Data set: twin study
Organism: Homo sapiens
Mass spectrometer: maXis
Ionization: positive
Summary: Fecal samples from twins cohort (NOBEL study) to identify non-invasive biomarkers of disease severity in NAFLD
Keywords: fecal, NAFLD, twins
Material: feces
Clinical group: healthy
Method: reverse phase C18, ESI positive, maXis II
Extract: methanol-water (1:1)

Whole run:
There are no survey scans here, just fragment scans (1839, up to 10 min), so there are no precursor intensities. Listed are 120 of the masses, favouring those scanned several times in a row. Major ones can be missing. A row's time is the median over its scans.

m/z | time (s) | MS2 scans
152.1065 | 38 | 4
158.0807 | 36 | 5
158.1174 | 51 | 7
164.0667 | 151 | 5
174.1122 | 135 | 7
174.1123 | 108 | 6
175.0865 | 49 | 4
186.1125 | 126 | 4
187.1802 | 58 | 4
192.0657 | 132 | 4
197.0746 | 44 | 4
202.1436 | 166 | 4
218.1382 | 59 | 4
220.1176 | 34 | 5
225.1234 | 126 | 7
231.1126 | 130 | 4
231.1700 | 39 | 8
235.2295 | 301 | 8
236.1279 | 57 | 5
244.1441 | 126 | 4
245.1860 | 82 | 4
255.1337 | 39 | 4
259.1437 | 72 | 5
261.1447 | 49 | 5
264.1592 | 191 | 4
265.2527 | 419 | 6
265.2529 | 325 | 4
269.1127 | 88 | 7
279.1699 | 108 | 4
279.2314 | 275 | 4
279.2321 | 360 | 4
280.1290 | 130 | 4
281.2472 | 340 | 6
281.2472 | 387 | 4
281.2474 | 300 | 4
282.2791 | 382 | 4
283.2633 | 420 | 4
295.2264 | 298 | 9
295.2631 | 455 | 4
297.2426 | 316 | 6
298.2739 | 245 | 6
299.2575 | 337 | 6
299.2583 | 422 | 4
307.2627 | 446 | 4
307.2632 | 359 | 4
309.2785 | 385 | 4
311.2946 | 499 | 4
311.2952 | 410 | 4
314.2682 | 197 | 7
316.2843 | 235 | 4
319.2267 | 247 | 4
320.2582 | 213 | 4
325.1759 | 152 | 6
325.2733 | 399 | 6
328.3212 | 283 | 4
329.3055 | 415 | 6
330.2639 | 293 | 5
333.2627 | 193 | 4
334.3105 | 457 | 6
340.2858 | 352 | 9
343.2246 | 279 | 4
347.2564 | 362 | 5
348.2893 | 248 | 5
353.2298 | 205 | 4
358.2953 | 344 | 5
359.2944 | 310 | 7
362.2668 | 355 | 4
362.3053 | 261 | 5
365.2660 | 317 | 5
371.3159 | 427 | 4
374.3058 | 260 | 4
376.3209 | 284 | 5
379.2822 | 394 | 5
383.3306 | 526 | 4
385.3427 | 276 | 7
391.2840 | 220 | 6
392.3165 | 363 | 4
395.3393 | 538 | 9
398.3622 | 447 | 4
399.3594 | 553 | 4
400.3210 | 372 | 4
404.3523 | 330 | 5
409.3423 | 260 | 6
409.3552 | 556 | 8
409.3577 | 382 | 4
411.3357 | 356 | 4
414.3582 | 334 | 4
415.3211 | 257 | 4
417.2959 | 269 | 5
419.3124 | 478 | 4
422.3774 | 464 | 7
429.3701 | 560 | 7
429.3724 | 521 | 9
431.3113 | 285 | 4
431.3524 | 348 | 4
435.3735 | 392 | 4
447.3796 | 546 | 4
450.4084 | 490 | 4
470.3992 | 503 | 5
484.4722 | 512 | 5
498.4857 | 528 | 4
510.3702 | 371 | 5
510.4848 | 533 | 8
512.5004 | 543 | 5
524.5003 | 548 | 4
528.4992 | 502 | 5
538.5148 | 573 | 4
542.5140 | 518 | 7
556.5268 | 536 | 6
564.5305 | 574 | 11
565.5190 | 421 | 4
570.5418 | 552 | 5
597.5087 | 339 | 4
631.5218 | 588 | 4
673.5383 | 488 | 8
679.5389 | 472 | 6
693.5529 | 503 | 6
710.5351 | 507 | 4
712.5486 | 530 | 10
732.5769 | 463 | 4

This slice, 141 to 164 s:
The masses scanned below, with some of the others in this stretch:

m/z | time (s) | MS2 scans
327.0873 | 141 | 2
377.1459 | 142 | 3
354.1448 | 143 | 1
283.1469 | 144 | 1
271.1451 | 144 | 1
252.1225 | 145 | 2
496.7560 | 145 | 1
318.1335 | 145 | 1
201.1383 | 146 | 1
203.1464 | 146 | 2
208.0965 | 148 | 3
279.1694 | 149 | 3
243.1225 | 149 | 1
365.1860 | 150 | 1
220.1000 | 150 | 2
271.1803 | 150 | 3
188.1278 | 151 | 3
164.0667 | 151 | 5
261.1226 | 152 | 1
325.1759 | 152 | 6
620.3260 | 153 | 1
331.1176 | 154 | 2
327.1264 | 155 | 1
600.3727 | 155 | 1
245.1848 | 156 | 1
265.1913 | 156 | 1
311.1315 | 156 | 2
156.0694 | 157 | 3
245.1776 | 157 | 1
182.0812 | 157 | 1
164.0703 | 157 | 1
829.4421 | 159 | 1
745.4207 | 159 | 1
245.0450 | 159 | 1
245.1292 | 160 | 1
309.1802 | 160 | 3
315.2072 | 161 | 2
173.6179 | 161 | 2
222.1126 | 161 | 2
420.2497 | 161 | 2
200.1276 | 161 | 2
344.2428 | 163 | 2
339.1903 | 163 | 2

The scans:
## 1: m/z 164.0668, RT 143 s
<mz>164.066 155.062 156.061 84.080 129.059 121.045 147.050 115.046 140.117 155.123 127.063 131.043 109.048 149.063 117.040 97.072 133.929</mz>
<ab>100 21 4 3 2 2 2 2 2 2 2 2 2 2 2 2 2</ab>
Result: Low-mass fragments fit 109.048 C3H9O4+, 84.080 C5H10N+. No confident formula. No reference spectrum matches.

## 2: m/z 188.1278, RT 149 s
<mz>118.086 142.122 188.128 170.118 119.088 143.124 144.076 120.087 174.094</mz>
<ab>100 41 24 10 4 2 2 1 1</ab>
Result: Likely formula C9H17NO3 ([M+H]+, ion C9H18NO3+).
Fragment ions: 188.128: precursor; 142.122: C8H16NO+ (CH2O2 lost); 118.086: C5H12NO2+ (C4H6O lost)

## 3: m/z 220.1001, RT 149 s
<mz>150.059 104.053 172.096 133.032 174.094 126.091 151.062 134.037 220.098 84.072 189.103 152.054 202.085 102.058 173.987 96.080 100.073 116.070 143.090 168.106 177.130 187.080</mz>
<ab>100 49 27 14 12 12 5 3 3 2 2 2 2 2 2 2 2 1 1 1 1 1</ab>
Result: Putatively Met-C4:0 (C9H17NO3S, [M+H]+): CCCC(=O)NC(CCSC)C(=O)O.
Fragment ions: 220.098: precursor; 174.094: C8H16NOS+ (CH2O2 lost); 172.096: C8H14NO3+ (CH4S lost); 150.059: C5H12NO2S+ (*NC(CCSC)C(=O)O); 133.032: C5H9O2S+ (*C(CCSC)C(=O)O); 126.091: C7H12NO+ (C2H6O2S lost); 104.053: C4H10NS+; 96.080: C6H10N+

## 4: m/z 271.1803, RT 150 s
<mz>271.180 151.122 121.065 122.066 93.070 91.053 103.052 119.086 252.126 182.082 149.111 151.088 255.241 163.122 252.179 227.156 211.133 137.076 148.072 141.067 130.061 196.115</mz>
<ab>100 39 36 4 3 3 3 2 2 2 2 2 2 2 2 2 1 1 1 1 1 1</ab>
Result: Likely formula C17H22N2O ([M+H]+, ion C17H23N2O+).
Fragment ions: 271.180: precursor; 163.122: C10H15N2+; 151.122: C9H15N2+; 121.065: C8H9O+; 119.086: C9H11+; 93.070: C7H9+; 91.053: C7H7+

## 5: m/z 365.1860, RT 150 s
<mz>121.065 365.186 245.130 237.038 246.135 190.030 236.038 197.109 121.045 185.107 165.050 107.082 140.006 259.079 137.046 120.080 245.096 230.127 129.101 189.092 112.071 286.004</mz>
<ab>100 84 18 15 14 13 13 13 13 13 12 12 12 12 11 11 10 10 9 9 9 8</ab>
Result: Best ion formula, uncertain: C22H25N2O3+.
Fragment ions: 365.186: precursor; 246.135: C14H18N2O2+•; 245.130: C19H17+; 245.096: C18H13O+; 189.092: C12H13O2+; 185.107: C12H13N2+; 137.046: C7H7NO2+•; 121.065: C8H9O+; 120.080: C8H10N+; 107.082: C3H11N2O2+

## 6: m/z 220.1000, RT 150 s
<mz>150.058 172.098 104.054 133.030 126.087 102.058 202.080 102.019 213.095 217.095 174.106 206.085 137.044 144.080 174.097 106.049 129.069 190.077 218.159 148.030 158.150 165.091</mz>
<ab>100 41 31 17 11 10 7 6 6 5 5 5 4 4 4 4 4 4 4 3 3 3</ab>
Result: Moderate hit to Met-C4:0, CCCC(=O)NC(CCSC)C(=O)O; C9H17NO3S as [M+H]+. The formula is firmer than the structure.
Fragment ions: 172.098: C8H14NO3+ (CH4S lost); 150.058: C5H12NO2S+ (C4H6O lost); 133.030: C5H9O2S+ (C4H9NO lost); 104.054: C4H10NS+

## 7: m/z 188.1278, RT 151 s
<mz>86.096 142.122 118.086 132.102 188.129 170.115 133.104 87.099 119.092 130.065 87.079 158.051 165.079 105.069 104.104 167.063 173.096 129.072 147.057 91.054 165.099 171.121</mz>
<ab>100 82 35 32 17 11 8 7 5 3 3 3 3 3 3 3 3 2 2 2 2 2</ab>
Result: Likely formula C9H17NO3 ([M+H]+, ion C9H18NO3+).
Fragment ions: 188.129: precursor; 142.122: C8H16NO+ (CH2O2 lost); 132.102: C6H14NO2+ (C3H4O lost); 118.086: C5H12NO2+ (C4H6O lost); 86.096: C5H12N+

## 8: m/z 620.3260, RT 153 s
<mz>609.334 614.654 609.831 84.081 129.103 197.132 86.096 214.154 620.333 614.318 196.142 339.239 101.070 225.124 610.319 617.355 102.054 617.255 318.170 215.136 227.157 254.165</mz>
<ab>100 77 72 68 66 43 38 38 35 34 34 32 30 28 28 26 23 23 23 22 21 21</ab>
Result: Low-mass fragments fit 102.054 C4H8NO2+, 101.070 C4H9N2O+, 86.096 C5H12N+, 84.081 C5H10N+. No confident formula. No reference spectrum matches.

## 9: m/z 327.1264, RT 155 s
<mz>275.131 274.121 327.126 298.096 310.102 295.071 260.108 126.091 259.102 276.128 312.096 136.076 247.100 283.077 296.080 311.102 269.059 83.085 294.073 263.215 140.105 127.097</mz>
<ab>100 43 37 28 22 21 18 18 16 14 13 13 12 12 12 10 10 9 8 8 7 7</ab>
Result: Likely formula C19H19ClN2O ([M+H]+, ion C19H20ClN2O+).

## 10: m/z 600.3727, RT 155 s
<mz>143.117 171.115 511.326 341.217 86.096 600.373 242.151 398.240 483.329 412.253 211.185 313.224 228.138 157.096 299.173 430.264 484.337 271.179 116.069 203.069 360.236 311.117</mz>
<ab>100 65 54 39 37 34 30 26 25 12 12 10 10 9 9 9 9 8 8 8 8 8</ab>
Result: Likely formula C27H49N7O8 ([M+H]+, ion C27H50N7O8+).
Fragment ions: 600.373: precursor; 483.329: C23H43N6O5+; 430.264: C19H36N5O6+; 398.240: C18H32N5O5+; 313.224: C15H29N4O3+; 271.179: C17H23N2O+; 228.138: C15H18NO+; 203.069: C12H11O3+; 171.115: C13H15+; 157.096: C7H13N2O2+; 143.117: C7H15N2O+; 86.096: C5H12N+

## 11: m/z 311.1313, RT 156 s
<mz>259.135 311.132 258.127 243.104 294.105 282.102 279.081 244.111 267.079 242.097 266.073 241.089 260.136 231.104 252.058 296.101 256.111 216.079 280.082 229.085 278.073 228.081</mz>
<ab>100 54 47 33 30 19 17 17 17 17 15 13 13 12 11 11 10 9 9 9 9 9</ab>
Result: Likely Desloratadine, Clc1ccc2c(c1)CCc1cccnc1C2=C1CCNCC1 (C19H19ClN2, [M+H]+).
Chance of each structure for C19H19ClN2 [M+H]+: Desloratadine, Clc1ccc2c(c1)CCc1cccnc1C2=C1CCNCC1 (79%); Clc1ccc2c(c1)CCc1ccncc1C2=C1CCNCC1 (4%); other (17%)
Fragment ions: 311.132: precursor; 294.105: C19H17ClN+ (NH3 lost); 282.102: C18H17ClN+ (CH3N lost); 279.081: C18H14ClN+•; 267.079: C17H14ClN+•; 266.073: C17H13ClN+ (C2H7N lost); 259.135: C19H17N+•; 252.058: C16H11ClN+ (C3H9N lost); 231.104: C17H13N+•

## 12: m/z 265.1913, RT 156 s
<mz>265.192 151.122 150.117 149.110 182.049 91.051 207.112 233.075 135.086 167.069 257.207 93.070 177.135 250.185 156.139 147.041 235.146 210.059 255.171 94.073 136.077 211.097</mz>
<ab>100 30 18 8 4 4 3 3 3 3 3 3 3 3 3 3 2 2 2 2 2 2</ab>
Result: Best ion formula, uncertain: C15H25N2O2+.

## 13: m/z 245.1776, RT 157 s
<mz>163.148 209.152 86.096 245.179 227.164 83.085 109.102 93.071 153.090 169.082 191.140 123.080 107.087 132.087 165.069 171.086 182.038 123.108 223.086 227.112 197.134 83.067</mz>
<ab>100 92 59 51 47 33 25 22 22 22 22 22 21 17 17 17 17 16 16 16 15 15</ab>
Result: Low-mass fragments fit 109.102 C8H13+, 86.096 C5H12N+, 83.085 C6H11+. No confident formula. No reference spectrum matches.

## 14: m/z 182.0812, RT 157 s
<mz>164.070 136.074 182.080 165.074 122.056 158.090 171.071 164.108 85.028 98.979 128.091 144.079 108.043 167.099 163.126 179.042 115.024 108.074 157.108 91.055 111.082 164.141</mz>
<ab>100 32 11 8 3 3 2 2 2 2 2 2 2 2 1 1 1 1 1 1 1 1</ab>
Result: Likely formula C9H11NO3 ([M+H]+, ion C9H12NO3+). A better scan would help confirm this.
Fragment ions: 182.080: precursor; 164.070: C9H10NO2+ (H2O lost); 136.074: C8H10NO+ (CH2O2 lost)

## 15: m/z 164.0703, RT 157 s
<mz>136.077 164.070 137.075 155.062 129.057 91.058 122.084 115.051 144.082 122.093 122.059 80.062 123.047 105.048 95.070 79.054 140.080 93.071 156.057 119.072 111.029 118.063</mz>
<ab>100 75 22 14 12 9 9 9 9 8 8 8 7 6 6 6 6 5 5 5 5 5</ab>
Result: Elutes with scan 14, and together they fit one molecule, C9H11NO3, as [M+H]+ there and [M+H-H2O]+ here. That would make the ion C9H10NO2+.

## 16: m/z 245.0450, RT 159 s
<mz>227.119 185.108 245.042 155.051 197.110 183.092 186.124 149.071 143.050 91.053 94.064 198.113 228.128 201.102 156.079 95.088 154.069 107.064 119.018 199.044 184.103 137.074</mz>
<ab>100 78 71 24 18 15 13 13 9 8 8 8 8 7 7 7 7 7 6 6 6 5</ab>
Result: Best ion formula, uncertain: C13H9O5+. A better scan would help confirm this.

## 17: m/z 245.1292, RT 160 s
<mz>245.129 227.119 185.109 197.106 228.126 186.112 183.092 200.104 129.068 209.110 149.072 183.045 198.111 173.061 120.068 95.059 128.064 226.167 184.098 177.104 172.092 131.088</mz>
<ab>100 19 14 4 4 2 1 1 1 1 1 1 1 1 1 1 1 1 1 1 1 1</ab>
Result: Mass differences fit H2O to 227.119. Formula candidates: C12H22O3P+ 0.15. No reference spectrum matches.

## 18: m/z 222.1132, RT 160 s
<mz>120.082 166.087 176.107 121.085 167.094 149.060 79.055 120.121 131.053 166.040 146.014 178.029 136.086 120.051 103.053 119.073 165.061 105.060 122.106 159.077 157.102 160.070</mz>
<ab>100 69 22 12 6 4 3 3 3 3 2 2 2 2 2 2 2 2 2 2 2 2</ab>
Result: C12H15NO3, [M+H]+: CCC(=O)NC(Cc1ccccc1)C(=O)O or an isomer (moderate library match).
Fragment ions: 176.107: C11H14NO+ (CH2O2 lost); 166.087: C9H12NO2+ (C3H4O lost); 149.060: C9H9O2+ (C3H7NO lost); 120.082: C8H10N+

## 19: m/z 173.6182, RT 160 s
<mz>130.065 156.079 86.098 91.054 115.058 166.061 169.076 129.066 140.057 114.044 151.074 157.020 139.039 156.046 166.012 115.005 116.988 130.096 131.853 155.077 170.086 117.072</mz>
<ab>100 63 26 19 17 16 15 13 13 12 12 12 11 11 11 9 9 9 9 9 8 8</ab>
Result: No confident formula. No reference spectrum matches.

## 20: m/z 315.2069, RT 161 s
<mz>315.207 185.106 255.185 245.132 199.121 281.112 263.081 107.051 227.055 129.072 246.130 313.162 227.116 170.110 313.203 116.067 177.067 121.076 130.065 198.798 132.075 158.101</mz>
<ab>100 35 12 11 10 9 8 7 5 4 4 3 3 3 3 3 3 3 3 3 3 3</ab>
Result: Likely formula C19H26N2O2 ([M+H]+, ion C19H27N2O2+).
Fragment ions: 255.185: C17H23N2+ (C2H4O2 lost); 199.121: C13H15N2+; 185.106: C12H13N2+; 130.065: C9H8N+; 121.076: C7H9N2+

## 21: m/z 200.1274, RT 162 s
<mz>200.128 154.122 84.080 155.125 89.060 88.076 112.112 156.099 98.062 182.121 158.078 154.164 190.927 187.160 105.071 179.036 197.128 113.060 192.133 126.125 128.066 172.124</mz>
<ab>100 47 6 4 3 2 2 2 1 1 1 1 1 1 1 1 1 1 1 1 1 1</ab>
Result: Likely formula C10H17NO3 ([M+H]+, ion C10H18NO3+).
Fragment ions: 200.128: precursor; 154.122: C9H16NO+ (CH2O2 lost); 112.112: C7H14N+ (C3H4O3 lost); 89.060: C4H9O2+; 88.076: C4H10NO+; 84.080: C5H10N+

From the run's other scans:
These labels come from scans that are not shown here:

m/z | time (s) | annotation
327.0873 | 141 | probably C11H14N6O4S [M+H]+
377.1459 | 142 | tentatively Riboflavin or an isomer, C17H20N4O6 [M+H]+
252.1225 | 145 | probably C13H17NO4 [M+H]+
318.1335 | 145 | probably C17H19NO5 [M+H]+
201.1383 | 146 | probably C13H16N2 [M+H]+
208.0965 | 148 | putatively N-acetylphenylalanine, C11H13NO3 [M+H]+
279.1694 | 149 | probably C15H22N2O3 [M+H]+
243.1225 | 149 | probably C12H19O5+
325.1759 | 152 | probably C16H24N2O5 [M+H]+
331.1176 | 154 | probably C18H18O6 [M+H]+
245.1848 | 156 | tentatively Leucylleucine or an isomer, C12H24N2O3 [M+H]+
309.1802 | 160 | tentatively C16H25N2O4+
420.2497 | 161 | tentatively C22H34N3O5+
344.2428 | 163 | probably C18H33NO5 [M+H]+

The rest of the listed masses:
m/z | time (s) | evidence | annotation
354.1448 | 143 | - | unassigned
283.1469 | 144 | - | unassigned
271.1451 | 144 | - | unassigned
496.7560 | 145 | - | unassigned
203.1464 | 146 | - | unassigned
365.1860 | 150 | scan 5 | tentatively C22H25N2O3+
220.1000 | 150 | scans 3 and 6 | putatively Met-C4:0, C9H17NO3S [M+H]+
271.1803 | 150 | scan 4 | probably C17H22N2O [M+H]+
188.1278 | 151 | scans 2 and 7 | probably C9H17NO3 [M+H]+
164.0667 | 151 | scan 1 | unassigned
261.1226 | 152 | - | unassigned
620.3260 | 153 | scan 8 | unassigned
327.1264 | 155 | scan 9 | probably C19H19ClN2O [M+H]+
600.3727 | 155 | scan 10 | probably C27H49N7O8 [M+H]+
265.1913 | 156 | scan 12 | tentatively C15H25N2O2+
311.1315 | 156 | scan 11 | likely Desloratadine, C19H19ClN2 [M+H]+
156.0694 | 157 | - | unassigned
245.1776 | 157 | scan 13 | unassigned
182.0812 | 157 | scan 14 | probably C9H11NO3 [M+H]+
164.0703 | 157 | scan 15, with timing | probably [M+H-H2O]+ of the molecule that gives 182.0812 (C9H11NO3)
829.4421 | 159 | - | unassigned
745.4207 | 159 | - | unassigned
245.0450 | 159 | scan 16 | tentatively C13H9O5+
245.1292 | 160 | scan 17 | unassigned
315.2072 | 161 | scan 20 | probably C19H26N2O2 [M+H]+
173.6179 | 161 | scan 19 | unassigned
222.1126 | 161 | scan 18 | tentatively CCC(=O)NC(Cc1ccccc1)C(=O)O or an isomer, C12H15NO3 [M+H]+
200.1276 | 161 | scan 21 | probably C10H17NO3 [M+H]+
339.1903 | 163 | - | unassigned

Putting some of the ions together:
- At 157 s, 2 masses probably come from one molecule, C9H11NO3: 182.0812 [M+H]+ and 164.0703 [M+H-H2O]+.